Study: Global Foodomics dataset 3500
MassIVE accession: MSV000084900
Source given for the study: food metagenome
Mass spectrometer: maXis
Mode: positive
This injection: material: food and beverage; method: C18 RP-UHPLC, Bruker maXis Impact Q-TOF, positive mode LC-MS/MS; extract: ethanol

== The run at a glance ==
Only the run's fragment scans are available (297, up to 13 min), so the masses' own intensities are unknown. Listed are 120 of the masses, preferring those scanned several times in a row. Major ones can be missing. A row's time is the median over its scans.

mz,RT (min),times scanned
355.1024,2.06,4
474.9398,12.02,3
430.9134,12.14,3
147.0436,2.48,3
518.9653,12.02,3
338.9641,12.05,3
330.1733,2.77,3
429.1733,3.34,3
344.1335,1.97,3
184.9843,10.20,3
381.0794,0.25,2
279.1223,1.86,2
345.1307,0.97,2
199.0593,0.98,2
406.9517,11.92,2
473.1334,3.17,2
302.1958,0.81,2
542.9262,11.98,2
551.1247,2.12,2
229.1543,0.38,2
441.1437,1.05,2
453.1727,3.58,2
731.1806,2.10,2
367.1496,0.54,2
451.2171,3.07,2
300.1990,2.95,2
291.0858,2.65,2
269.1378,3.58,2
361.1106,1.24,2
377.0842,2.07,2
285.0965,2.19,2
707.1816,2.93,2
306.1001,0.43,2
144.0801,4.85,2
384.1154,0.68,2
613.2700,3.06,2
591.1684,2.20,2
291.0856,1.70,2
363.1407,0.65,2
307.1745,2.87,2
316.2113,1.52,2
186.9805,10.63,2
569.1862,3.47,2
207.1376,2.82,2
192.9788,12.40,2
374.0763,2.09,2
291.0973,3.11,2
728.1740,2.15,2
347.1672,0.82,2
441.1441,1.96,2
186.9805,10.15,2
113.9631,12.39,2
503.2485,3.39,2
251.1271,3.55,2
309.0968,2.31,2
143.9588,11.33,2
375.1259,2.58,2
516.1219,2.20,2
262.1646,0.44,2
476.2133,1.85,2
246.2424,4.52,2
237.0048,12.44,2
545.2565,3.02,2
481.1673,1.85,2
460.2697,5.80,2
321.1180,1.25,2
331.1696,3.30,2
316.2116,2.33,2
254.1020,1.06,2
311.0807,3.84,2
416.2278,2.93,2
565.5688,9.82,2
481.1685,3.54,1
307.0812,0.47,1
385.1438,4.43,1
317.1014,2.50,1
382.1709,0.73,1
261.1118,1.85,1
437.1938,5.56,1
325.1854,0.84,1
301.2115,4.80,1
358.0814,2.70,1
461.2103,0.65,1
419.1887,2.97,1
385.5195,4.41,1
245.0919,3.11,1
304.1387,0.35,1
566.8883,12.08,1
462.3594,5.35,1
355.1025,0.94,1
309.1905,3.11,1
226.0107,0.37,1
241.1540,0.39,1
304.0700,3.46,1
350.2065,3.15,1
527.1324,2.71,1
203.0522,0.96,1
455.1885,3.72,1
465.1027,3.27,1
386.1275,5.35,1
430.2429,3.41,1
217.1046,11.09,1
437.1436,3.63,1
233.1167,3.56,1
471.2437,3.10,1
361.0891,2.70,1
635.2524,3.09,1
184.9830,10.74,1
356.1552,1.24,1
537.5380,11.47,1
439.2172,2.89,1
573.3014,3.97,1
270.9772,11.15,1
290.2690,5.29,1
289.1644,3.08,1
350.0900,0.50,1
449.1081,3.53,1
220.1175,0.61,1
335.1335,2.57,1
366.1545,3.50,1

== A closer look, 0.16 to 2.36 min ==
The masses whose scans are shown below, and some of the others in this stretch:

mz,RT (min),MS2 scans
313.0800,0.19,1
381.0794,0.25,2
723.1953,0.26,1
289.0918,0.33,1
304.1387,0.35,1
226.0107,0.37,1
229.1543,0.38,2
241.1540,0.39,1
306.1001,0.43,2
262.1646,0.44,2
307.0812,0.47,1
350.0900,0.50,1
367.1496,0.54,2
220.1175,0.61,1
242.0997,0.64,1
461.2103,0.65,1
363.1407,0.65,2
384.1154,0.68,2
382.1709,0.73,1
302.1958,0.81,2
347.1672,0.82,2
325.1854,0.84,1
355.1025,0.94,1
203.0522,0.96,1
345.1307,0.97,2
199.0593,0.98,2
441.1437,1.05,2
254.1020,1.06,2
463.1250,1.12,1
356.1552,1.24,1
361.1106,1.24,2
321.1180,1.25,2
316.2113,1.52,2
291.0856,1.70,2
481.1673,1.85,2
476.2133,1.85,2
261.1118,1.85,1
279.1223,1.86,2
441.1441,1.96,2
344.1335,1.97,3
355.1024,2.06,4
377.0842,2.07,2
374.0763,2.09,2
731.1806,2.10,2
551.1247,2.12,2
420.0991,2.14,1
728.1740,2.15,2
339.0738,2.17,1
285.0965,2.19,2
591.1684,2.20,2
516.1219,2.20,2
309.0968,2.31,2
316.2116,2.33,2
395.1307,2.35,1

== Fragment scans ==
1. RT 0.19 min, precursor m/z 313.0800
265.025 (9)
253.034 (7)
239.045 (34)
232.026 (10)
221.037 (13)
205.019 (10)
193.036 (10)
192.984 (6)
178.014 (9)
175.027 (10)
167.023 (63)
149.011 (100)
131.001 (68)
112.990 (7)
Reads as metal adduct ion.

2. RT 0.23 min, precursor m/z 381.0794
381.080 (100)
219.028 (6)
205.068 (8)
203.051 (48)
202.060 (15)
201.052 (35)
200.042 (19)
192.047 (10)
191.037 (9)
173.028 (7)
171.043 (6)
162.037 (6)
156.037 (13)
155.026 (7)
Unknown.

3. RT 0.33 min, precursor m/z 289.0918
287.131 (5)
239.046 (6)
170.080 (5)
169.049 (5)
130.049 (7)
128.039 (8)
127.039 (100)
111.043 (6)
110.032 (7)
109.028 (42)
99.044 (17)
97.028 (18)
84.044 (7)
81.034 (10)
Best ion formula, uncertain: C12H17O8+. This scan alone may not settle the call.
Peaks:
169.049 C8H9O4+
127.039 C6H7O3+
111.043 C6H7O2+
109.028 C6H5O2+
99.044 C5H7O2+
97.028 C5H5O2+
81.034 C5H5O+

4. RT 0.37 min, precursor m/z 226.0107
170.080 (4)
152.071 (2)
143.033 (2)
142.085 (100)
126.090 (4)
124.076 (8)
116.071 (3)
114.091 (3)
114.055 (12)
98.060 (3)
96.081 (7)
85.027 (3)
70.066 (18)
By mass alone: 114.055 C5H8NO2+, 70.066 C4H8N+. Commonly read as 70.066 (proline immonium), though other structures fit.

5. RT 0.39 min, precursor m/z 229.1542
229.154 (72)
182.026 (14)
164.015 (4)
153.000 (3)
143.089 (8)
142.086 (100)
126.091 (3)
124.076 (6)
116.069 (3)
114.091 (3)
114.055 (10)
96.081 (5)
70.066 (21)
Tentatively Tmap, CC(C(=O)N1CCCC1C(=O)[O-])[N+](C)(C)C (C11H21N2O3, [M]+).
Peaks:
229.154 C11H21N2O3+ (precursor)
142.086 C7H12NO2+ loss of C4H9NO
124.076 C7H10NO+
114.055 C5H8NO2+
96.081 C6H10N+
Structure candidates, most likely first:
0.67 Tmap, CC(C(=O)N1CCCC1C(=O)[O-])[N+](C)(C)C as [M]+
0.03 C[N+](C)(C)CCC(=O)N1CCCC1C(=O)O as [M]+ (in silico)
0.30 something else

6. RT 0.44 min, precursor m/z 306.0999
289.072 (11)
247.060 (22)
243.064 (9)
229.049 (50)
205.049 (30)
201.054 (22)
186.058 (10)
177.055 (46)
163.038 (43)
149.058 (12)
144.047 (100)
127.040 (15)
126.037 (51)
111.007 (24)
C12H20NO6S+; most likely C12H19NO6S as [M+H]+. No structure assigned. This scan alone may not settle the call.
Peaks:
205.049 C11H9O4+
201.054 C12H9O3+
186.058 C8H12NO2S+
177.055 C10H9O3+
163.038 C9H7O3+
144.047 C6H10NOS+
126.037 C6H8NS+
111.007 C5H3O3+
Structure candidates for C12H19NO6S [M+H]+, most likely first:
0.16 Cc1ncsc1CCOC1OC(CO)C(O)C(O)C1O (in silico)
0.84 something else

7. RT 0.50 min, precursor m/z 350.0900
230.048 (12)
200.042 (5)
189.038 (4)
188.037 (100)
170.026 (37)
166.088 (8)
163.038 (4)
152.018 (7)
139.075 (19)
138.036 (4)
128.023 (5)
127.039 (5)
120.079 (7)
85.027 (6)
C13H20NO8S+; most likely C13H19NO8S as [M+H]+. No structure assigned. This scan alone may not settle the call.
Peaks:
230.048 C9H12NO4S+
188.037 C7H10NO3S+
170.026 C7H8NO2S+
163.038 C9H7O3+
152.018 C3H6NO6+
139.075 C8H11O2+
127.039 C6H7O3+
85.027 C4H5O2+

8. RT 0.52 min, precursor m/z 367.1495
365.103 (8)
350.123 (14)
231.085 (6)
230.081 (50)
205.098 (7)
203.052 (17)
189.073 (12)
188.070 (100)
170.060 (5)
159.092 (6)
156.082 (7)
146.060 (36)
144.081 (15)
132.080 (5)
C17H23N2O7+; most likely C17H22N2O7 as [M+H]+. No structure assigned.
Peaks:
350.123 C17H20NO7+ loss of NH3
230.081 C13H12NO3+
188.070 C11H10NO2+
170.060 C11H8NO+
159.092 C10H11N2+
146.060 C9H8NO+
144.081 C10H10N+
132.080 C9H10N+
Structure candidates for C17H22N2O7 [M+H]+, most likely first:
0.29 Tryptophan 2-C-mannoside, NC(Cc1c(C2OC(CO)C(O)C(O)C2O)[nH]c2ccccc12)C(=O)O
0.09 1-beta-D-Glucopyranosyl-L-tryptophan, NC(Cc1cn(C2OC(CO)C(O)C(O)C2O)c2ccccc12)C(=O)O
0.04 NC(Cc1c[nH]c2ccccc12)C(=O)OC1C(O)OC(CO)C(O)C1O
0.58 something else

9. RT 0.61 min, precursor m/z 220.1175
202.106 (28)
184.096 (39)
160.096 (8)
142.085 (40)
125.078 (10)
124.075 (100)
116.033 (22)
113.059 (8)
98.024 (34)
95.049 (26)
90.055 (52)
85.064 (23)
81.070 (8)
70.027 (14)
[M+H]+ of C9H17NO5. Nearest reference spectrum pantothenic acid, CC(C)(CO)C(O)C(=O)NCCC(=O)O; the fit is partial, so an isomer is as likely. Belongs to Organooxygen compounds.
Peaks:
202.106 C9H16NO4+ loss of H2O
184.096 C9H14NO3+ loss of 2 H2O
142.085 C7H12NO2+ loss of C2H6O3
124.075 C7H10NO+
116.033 C4H6NO3+
98.024 C4H4NO2+
95.049 C6H7O+
90.055 C3H8NO2+
85.064 C5H9O+

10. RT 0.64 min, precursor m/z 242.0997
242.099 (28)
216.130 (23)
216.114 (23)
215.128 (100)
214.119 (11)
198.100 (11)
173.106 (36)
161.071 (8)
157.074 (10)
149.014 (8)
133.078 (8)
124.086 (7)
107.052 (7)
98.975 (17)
Appears at about the same time as scan 9, and the two masses fit one molecule, C9H17NO5, as [M+H]+ there and [M+Na]+ here. That would make the ion C9H17NNaO5+.

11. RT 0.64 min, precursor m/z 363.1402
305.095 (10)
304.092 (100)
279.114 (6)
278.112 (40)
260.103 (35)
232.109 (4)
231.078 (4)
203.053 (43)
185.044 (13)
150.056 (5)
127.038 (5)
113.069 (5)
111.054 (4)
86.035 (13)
No annotation.

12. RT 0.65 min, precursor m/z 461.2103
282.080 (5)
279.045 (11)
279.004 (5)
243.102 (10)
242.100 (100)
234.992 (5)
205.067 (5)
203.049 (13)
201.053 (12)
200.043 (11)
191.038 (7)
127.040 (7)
Appears at about the same time as scan 9, and together they fit one molecule, C9H17NO5, as [M+H]+ there and [2M+Na]+ here. [2M+Na]+ of C9H17NO5, probably pantothenic acid, CC(C)(CO)C(O)C(=O)NCCC(=O)O. Another ion of the same compound would help confirm this.
Peaks:
282.080 C7H17NNaO9+
279.045 C8H11N2O9+
242.100 C9H17NNaO5+
205.067 C6H14NaO6+
201.053 C12H9O3+

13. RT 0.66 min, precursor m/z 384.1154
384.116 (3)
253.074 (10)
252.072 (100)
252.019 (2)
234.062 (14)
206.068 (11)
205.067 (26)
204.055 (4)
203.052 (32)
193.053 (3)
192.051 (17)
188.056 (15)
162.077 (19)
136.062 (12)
[M+H]+ of C14H17N5O8, probably S-N6-succinyladenosine, O=C(O)CC(Nc1ncnc2c1ncn2C1OC(CO)C(O)C1O)C(=O)O.
Peaks:
384.116 C14H18N5O8+ (precursor)
252.072 C9H10N5O4+ (*n1cnc2c(NC(CC(=O)O)C(=O)O)ncnc21)
234.062 C9H8N5O3+
192.051 C7H6N5O2+
188.056 C8H6N5O+
162.077 C7H8N5+
136.062 C5H6N5+ protonated adenine
Structure candidates for C14H17N5O8 [M+H]+, most likely first:
0.73 S-N6-succinyladenosine, O=C(O)CC(Nc1ncnc2c1ncn2C1OC(CO)C(O)C1O)C(=O)O
0.27 something else

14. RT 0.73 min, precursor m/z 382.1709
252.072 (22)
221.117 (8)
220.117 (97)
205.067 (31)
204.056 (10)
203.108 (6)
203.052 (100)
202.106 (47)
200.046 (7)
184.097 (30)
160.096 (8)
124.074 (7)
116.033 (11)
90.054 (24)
Ion formula C15H28NO10+; adduct and structure open. Likely class: Fatty Acyls.
Peaks:
252.072 C8H14NO8+
221.117 C13H17O3+
220.117 C9H18NO5+
202.106 C9H16NO4+
184.097 C9H14NO3+
160.096 C7H14NO3+
90.054 C3H8NO2+

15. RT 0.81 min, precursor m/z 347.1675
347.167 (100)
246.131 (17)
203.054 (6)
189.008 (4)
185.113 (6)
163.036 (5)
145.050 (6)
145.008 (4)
Ion formula C14H28NaO8+; adduct and structure open. This scan alone may not settle the call.

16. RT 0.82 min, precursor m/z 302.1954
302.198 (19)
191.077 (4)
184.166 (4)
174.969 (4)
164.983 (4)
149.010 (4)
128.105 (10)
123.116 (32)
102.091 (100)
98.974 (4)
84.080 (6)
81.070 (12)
Tentatively CC1(C)CC(OC(=O)CCC(=O)O)CC(C)(C)N1CCO (C15H27NO5, [M+H]+).
Peaks:
302.198 C15H28NO5+ (precursor)
123.116 C9H15+
102.091 C5H12NO+
84.080 C5H10N+
81.070 C6H9+
Structure candidates for C15H27NO5 [M+H]+, most likely first:
0.64 CC1(C)CC(OC(=O)CCC(=O)O)CC(C)(C)N1CCO
0.05 CC1(C)CC(O)CC(C)(C)N1CCOC(=O)CCC(=O)O
0.04 CCON1C(C)(C)CC(OC(=O)CCC(=O)O)CC1(C)C
0.03 CC(O)N1C(C)(C)CC(OC(=O)CCC(=O)O)CC1(C)C
0.24 something else

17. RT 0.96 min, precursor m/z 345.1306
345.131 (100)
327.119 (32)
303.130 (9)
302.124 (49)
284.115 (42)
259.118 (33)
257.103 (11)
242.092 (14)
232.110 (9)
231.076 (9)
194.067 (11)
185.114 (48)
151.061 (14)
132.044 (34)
Losses from the precursor: H2O to 327.119, HNCO to 302.124.

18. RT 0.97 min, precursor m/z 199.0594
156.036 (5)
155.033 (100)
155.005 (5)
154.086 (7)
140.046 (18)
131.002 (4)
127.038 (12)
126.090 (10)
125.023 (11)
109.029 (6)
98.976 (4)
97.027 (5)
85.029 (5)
Best ion formula, uncertain: C9H11O5+. This spectrum alone may not be enough to confirm it.
Peaks:
155.033 C7H7O4+ loss of C2H4O
140.046 C7H8O3+•
125.023 C6H5O3+ loss of C3H6O2
109.029 C6H5O2+ loss of C3H6O3
97.027 C5H5O2+
85.029 C4H5O2+
Structure candidates for C9H10O5 [M+H]+, most likely first:
0.47 Syringic acid, COc1cc(C(=O)O)cc(OC)c1O
0.53 something else

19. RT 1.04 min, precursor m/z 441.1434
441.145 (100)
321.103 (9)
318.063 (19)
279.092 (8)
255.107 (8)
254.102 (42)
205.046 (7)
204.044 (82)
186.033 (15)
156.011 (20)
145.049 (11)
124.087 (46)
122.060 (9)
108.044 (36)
[M+H]+ of C18H24N4O7S, probably Cc1cc(C)nc(NS(=O)(=O)c2ccc(NC3OC(CO)C(O)C(O)C3O)cc2)n1. Likely class: Benzene and substituted derivatives.
Peaks:
441.145 C18H25N4O7S+ (precursor)
321.103 C16H19NO4S+•
318.063 C12H16NO7S+ (*S(=O)(=O)c1ccc(NC2OC(CO)C(O)C(O)C2O)cc1)
279.092 C8H15N4O7+
254.102 C12H16NO5+ (*c1ccc(NC2OC(CO)C(O)C(O)C2O)cc1)
156.011 C6H6NO2S+
145.049 C6H9O4+
124.087 C6H10N3+ (*Nc1nc(C)cc(C)n1)
122.060 C7H8NO+
108.044 C6H6NO+
Structure candidates for C18H24N4O7S [M+H]+, most likely first:
0.76 Cc1cc(C)nc(NS(=O)(=O)c2ccc(NC3OC(CO)C(O)C(O)C3O)cc2)n1
0.24 something else

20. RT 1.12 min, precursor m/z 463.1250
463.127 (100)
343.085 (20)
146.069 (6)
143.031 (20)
Appears at about the same time as scan 19, and together they fit one molecule, C18H24N4O7S, as [M+H]+ there and [M+Na]+ here. [M+Na]+ of C18H24N4O7S, probably Cc1cc(C)nc(NS(=O)(=O)c2ccc(NC3OC(CO)C(O)C(O)C3O)cc2)n1. Likely class: Benzene and substituted derivatives. Another ion of the same compound would help confirm this.
Peaks:
463.127 C18H24N4NaO7S+ (precursor)
146.069 C6H9N3Na+
143.031 C4H8NaO4+

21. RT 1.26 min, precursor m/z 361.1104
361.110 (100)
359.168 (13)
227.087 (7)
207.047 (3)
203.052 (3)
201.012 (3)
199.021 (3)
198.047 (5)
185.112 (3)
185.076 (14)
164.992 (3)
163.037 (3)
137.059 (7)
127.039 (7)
Best ion formula, uncertain: C13H22NaO10+.

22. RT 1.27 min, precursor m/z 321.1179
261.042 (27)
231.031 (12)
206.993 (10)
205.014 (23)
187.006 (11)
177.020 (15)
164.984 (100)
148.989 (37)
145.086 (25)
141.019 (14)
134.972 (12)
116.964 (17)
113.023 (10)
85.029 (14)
Losses from the precursor: C6H8O6 to 145.086. By mass alone: 145.086 C7H13O3+, 113.023 C5H5O3+.

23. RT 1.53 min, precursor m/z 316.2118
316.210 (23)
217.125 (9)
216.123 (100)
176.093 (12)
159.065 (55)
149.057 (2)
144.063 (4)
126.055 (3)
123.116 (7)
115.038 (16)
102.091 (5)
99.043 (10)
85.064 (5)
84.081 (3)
Tentatively COC(=O)CCC(=O)OCCN1C(C)(C)CC(O)CC1(C)C (C16H29NO5, [M+H]+).
Peaks:
316.210 C16H30NO5+ (precursor)
216.123 C10H18NO4+
159.065 C7H11O4+
123.116 C9H15+
115.038 C5H7O3+
102.091 C5H12NO+
99.043 C5H7O2+
85.064 C5H9O+
Structure candidates for C16H29NO5 [M+H]+, most likely first:
0.64 COC(=O)CCC(=O)OCCN1C(C)(C)CC(O)CC1(C)C
0.06 C=C(CC(=O)OC)OOCCN1C(C)(C)CC(O)CC1(C)C
0.03 COC(=O)CCC(=O)OCCN1C(C)(C)CCC(O)C1(C)C
0.27 something else

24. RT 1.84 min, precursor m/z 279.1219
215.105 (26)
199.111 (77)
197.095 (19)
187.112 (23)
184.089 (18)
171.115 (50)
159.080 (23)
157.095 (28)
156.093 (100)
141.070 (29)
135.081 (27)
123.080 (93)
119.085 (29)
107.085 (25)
C15H19O5+; most likely C15H18O5 as [M+H]+. No structure assigned.
Peaks:
215.105 C14H15O2+ loss of CH2O2 + H2O
199.111 C14H15O+ loss of CH4O4
197.095 C14H13O+
187.112 C13H15O+ loss of C2H4O4
184.089 C13H12O+•
171.115 C13H15+
159.080 C11H11O+
156.093 C12H12+•
141.070 C11H9+
135.081 C9H11O+
123.080 C8H11O+
119.085 C9H11+
107.085 C8H11+

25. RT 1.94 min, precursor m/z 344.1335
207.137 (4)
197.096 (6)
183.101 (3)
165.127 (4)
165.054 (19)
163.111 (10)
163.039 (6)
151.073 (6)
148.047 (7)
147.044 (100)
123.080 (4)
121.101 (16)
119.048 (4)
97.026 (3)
Tentatively Coumaroyl Hexoside, O=C(C=Cc1ccc(O)cc1)OC1OC(CO)C(O)C(O)C1O or a related isomer (C15H18O8, [M+NH4]+). Likely class: Cinnamic acids and derivatives.
Peaks:
197.096 C14H13O+
165.127 C11H17O+
165.054 C9H9O3+
163.111 C11H15O+
163.039 C9H7O3+
147.044 C9H7O2+
121.101 C9H13+

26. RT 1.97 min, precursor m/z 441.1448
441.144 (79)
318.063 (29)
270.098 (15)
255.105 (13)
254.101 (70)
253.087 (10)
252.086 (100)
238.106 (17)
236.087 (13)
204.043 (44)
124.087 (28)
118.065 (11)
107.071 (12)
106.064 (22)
By mass alone: 118.065 C8H8N+, 106.064 C7H8N+.

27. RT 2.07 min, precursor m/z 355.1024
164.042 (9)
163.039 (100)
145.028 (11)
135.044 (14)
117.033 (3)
Level 2: Chlorogenic Acid | C16H18O9 | [M+H]+ | O=C(C=Cc1ccc(O)c(O)c1)OC1CC(O)(C(=O)O)CC(O)C1O The isomer Cryptochlorogenic acid (O=C(C=Cc1ccc(O)c(O)c1)OC1C(O)CC(O)(C(=O)O)CC1O) fits about as well. Class: Organic oxygen compounds > Organooxygen compounds.
Peaks:
163.039 C9H7O3+
145.028 C9H5O2+
135.044 C8H7O2+
117.033 C8H5O+

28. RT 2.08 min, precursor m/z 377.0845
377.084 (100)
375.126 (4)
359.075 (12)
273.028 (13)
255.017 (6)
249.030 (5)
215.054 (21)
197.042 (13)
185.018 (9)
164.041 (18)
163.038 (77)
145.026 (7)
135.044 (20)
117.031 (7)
Appears at about the same time as scan 27, and the two masses fit one molecule, C16H18O9, as [M+H]+ there and [M+Na]+ here. Tentatively Chlorogenic Acid, O=C(C=Cc1ccc(O)c(O)c1)OC1CC(O)(C(=O)O)CC(O)C1O (C16H18O9, [M+Na]+).
Peaks:
377.084 C16H18NaO9+ (precursor)
215.054 C9H11O6+
197.042 C7H10NaO5+
163.038 C9H7O3+
145.026 C7H6NaO2+
135.044 C8H7O2+
117.031 C6H6NaO+
Structure candidates for C16H18O9 [M+Na]+, most likely first:
0.55 Chlorogenic Acid, O=C(C=Cc1ccc(O)c(O)c1)OC1CC(O)(C(=O)O)CC(O)C1O
0.13 Cryptochlorogenic acid, O=C(C=Cc1ccc(O)c(O)c1)OC1C(O)CC(O)(C(=O)O)CC1O
0.05 1-Caffeoylquinic acid, O=C(C=Cc1ccc(O)c(O)c1)OC1(C(=O)O)CC(O)C(O)C(O)C1
0.27 something else

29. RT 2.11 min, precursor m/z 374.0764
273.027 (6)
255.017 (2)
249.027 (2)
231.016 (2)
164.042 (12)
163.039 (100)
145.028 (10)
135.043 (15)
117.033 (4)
Unknown.

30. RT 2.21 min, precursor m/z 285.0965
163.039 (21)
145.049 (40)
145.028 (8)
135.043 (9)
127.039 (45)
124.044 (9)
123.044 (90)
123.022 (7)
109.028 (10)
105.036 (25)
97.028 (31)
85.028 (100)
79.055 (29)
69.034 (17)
Likely Benzoyl-beta-D-glucoside, O=C(OC1OC(CO)C(O)C(O)C1O)c1ccccc1 or a close isomer (C13H16O7, [M+H]+). Likely class: Organooxygen compounds.
Peaks:
163.039 C9H7O3+
145.049 C6H9O4+
145.028 C9H5O2+
135.043 C8H7O2+
127.039 C6H7O3+
123.044 C7H7O2+
109.028 C6H5O2+
97.028 C5H5O2+
85.028 C4H5O2+
79.055 C6H7+
69.034 C4H5O+

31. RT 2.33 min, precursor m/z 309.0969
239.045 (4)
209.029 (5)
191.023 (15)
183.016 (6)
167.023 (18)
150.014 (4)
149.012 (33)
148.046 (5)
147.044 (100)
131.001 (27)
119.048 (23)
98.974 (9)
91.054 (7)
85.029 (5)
Best ion formula, uncertain: C15H17O7+.
Peaks:
147.044 C9H7O2+
119.048 C8H7O+
91.054 C7H7+
85.029 C4H5O2+

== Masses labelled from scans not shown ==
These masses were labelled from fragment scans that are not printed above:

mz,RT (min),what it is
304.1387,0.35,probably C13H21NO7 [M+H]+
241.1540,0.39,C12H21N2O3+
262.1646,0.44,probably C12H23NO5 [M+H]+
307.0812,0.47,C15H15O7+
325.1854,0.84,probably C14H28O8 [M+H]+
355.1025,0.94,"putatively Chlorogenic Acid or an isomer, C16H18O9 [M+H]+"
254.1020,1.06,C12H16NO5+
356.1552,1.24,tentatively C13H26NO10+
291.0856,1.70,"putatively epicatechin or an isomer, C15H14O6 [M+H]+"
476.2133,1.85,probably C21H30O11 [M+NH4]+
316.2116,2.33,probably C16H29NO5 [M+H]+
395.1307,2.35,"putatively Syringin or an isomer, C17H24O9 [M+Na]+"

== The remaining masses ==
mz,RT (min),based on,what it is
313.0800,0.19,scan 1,probably a metal adduct ion
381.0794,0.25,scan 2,no label
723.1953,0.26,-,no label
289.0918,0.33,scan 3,tentatively C12H17O8+
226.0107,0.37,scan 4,no label
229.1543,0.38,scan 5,"tentatively Tmap, C11H21N2O3 [M]+"
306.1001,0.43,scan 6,probably C12H19NO6S [M+H]+
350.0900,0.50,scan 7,probably C13H19NO8S [M+H]+
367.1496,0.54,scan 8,probably C17H22N2O7 [M+H]+
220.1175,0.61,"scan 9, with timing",probably [M+H]+ of the molecule that gives 461.2103 (likely pantothenic acid)
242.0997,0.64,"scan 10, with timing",probably [M+Na]+ of the molecule that gives 461.2103 (likely pantothenic acid)
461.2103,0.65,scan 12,"likely pantothenic acid, C9H17NO5 [2M+Na]+"
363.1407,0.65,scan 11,no label
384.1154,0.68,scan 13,"likely S-N6-succinyladenosine, C14H17N5O8 [M+H]+"
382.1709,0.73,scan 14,C15H28NO10+
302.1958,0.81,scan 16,"tentatively CC1(C)CC(OC(=O)CCC(=O)O)CC(C)(C)N1CCO, C15H27NO5 [M+H]+, usually a lab contaminant"
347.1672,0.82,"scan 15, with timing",probably [M+Na]+ of the molecule that gives 325.1854 (C14H28O8)
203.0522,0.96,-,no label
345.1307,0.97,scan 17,no label
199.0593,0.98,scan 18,tentatively C9H11O5+
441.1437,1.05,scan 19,"likely Cc1cc(C)nc(NS(=O)(=O)c2ccc(NC3OC(CO)C(O)C(O)C3O)cc2)n1, C18H24N4O7S [M+H]+"
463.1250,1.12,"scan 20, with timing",probably [M+Na]+ of the molecule that gives 441.1437 (C18H24N4O7S)
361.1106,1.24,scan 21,tentatively C13H22NaO10+
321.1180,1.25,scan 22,no label
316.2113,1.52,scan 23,"tentatively COC(=O)CCC(=O)OCCN1C(C)(C)CC(O)CC1(C)C, C16H29NO5 [M+H]+, usually a lab contaminant"
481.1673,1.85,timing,probably [M+Na]+ of the molecule that gives 476.2133 (C21H30O11)
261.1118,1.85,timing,probably [M+H-H2O]+ of the molecule that gives 279.1223 (C15H18O5)
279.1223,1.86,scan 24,probably C15H18O5 [M+H]+
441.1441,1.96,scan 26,no label
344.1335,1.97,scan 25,"tentatively Coumaroyl Hexoside or an isomer, C15H18O8 [M+NH4]+"
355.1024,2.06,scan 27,"putatively Chlorogenic Acid or an isomer, C16H18O9 [M+H]+"
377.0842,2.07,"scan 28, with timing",probably [M+Na]+ of the molecule that gives 355.1024 (putatively Chlorogenic Acid or an isomer)
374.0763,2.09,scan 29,no label
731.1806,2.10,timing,probably [2M+Na]+ of the molecule that gives 355.1024 (putatively Chlorogenic Acid or an isomer)
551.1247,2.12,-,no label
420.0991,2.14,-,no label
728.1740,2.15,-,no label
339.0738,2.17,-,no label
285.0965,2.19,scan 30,"likely Benzoyl-beta-D-glucoside or an isomer, C13H16O7 [M+H]+"
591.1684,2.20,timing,probably [2M+Na]+ of the molecule that gives 285.0965 (likely Benzoyl-beta-D-glucoside or an isomer)
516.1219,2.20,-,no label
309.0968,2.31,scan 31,tentatively C15H17O7+

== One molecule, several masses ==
- At 0.65 min, 3 masses probably come from one molecule, likely pantothenic acid (C9H17NO5): 461.2103 [2M+Na]+, 220.1175 [M+H]+ and 242.0997 [M+Na]+.
- At 0.84 min, 2 masses probably come from one molecule, C14H28O8: 325.1854 [M+H]+ and 347.1672 [M+Na]+.
- At 1.05 min, 2 masses probably come from one molecule, likely Cc1cc(C)nc(NS(=O)(=O)c2ccc(NC3OC(CO)C(O)C(O)C3O)cc2)n1 (C18H24N4O7S): 441.1437 [M+H]+ and 463.1250 [M+Na]+.
- At 1.85 min, 2 masses probably come from one molecule, C21H30O11: 476.2133 [M+NH4]+ and 481.1673 [M+Na]+.
- At 1.86 min, 2 masses probably come from one molecule, C15H18O5: 279.1223 [M+H]+ and 261.1118 [M+H-H2O]+.
- At 2.06 min, 3 masses probably come from one molecule, putatively Chlorogenic Acid or an isomer (C16H18O9): 355.1024 [M+H]+, 377.0842 [M+Na]+ and 731.1806 [2M+Na]+.
- At 2.19 min, 2 masses probably come from one molecule, likely Benzoyl-beta-D-glucoside or an isomer (C13H16O7): 285.0965 [M+H]+ and 591.1684 [2M+Na]+.